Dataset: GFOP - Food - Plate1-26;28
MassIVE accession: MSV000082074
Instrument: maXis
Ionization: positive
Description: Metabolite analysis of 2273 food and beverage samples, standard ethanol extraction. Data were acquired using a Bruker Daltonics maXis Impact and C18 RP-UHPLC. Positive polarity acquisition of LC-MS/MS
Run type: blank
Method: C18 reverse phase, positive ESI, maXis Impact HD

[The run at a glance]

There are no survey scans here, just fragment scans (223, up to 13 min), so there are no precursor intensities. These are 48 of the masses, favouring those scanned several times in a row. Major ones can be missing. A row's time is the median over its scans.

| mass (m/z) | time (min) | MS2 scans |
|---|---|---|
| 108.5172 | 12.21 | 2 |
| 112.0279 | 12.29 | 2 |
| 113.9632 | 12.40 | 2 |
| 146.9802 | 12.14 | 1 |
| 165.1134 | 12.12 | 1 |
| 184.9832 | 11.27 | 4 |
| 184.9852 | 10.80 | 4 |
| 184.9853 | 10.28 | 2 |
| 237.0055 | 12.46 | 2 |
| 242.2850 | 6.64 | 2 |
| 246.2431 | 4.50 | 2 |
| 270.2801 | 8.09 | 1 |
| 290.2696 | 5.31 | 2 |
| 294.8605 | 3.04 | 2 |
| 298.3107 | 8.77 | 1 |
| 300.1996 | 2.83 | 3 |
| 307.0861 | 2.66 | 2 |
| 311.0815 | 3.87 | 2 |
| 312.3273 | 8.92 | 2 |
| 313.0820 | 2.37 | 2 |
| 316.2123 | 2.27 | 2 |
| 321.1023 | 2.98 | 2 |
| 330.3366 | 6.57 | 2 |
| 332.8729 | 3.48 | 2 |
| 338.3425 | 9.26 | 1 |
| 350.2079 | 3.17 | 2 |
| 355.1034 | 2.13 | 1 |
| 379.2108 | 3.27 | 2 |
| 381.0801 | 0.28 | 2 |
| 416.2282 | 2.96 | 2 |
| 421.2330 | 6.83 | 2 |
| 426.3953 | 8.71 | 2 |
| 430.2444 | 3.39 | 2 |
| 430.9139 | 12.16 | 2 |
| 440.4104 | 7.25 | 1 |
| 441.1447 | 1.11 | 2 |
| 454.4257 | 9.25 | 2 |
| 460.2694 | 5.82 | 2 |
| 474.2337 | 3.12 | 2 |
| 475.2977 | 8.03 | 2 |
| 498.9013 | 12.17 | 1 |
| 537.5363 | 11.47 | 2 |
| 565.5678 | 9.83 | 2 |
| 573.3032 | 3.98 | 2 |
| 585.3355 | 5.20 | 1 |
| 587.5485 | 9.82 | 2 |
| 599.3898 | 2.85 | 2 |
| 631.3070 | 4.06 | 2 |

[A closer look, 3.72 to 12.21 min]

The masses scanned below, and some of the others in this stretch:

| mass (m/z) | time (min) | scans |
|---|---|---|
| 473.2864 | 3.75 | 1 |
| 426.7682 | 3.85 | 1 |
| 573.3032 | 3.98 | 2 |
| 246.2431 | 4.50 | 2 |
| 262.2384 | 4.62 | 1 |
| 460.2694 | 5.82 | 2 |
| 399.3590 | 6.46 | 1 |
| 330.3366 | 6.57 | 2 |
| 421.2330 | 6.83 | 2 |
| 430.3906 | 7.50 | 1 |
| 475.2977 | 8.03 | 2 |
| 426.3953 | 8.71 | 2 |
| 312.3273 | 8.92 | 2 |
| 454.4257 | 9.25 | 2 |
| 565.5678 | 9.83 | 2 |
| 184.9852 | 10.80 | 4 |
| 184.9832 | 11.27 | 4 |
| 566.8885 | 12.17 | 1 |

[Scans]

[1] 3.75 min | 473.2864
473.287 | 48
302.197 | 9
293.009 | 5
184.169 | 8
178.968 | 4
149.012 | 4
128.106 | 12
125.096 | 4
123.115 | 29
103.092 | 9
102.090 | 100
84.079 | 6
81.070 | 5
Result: Ion formula probably C23H41N2O8+. Confidence 0.64.
Peak assignments: 81.070 C6H9+; 102.090 C5H12NO+; 184.169 C11H22NO+; 302.197 C15H28NO5+; 473.287 precursor

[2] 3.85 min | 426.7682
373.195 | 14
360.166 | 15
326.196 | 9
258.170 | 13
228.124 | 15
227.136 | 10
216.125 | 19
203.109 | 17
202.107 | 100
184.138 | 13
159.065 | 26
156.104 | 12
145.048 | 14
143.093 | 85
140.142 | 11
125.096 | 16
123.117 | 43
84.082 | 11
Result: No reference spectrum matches. Formula: undetermined. Fragments with one fitting formula: 125.096 C8H13O+, 123.117 C9H15+.

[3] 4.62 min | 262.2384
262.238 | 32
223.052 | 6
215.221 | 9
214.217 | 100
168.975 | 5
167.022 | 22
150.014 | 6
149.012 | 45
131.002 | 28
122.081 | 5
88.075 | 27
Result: Ion C14H32NO3+, likely [M+H]+ of C14H31NO3; structure open. A better scan would help confirm this. Confidence 0.76.
Peak assignments: 88.075 C4H10NO+; 122.081 C4H12NO3+; 214.217 C13H28NO+ (loss of CH4O2); 262.238 precursor
Chance of each structure for C14H31NO3 [M+H]+: N,N-bis(2-hydroxyethyl)decan-1-amine oxide, CCCCCCCCCC[N+]([O-])(CCO)CCO, p=31%; something else, p=69%

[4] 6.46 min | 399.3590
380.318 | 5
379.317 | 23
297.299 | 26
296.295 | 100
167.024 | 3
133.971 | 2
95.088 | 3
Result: [M+H]+ of C23H46N2O3; probably pendecamaine, CCCCCCCCCCCCCCCC(=O)NCCC[N+](C)(C)CC(=O)[O-] or a near isomer. Confidence 0.80. Class: Carboxylic acids and derivatives.
Peak assignments: 296.295 C19H38NO+

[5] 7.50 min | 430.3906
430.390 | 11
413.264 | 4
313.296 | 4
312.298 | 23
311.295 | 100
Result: [M]+ of C25H52NO4; a weak lead is bis(2-hydroxyethyl)-methyl-(2-octadecanoyloxyethyl)azanium, CCCCCCCCCCCCCCCCCC(=O)OCC[N+](C)(CCO)CCO or something close to it. Confidence 0.62.
Peak assignments: 311.295 C20H39O2+; 430.390 precursor

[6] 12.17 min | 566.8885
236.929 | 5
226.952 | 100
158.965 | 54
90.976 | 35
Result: Likely salt cluster ion. Confidence 0.80.

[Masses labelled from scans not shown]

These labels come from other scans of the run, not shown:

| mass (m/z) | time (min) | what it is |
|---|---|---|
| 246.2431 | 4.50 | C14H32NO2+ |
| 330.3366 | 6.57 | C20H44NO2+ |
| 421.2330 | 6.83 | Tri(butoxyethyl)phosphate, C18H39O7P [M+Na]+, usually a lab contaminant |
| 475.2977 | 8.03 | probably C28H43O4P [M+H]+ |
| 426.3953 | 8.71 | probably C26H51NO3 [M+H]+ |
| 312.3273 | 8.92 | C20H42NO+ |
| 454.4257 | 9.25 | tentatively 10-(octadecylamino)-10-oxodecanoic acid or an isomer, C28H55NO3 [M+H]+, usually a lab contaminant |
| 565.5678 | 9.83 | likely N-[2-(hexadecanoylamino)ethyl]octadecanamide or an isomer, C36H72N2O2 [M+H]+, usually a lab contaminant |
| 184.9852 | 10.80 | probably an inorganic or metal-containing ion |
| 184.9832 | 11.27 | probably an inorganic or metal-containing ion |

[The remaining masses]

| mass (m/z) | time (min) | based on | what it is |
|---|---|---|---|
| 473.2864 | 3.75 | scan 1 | tentatively C23H41N2O8+ |
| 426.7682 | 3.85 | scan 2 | not assigned |
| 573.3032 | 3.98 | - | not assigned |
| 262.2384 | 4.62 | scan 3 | probably C14H31NO3 [M+H]+ |
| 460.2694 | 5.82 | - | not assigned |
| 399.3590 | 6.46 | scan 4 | likely pendecamaine or an isomer, C23H46N2O3 [M+H]+, usually a lab contaminant |
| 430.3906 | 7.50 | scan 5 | tentatively bis(2-hydroxyethyl)-methyl-(2-octadecanoyloxyethyl)azanium or an isomer, C25H52NO4 [M]+, usually a lab contaminant |
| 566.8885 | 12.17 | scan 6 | probably a salt cluster ion |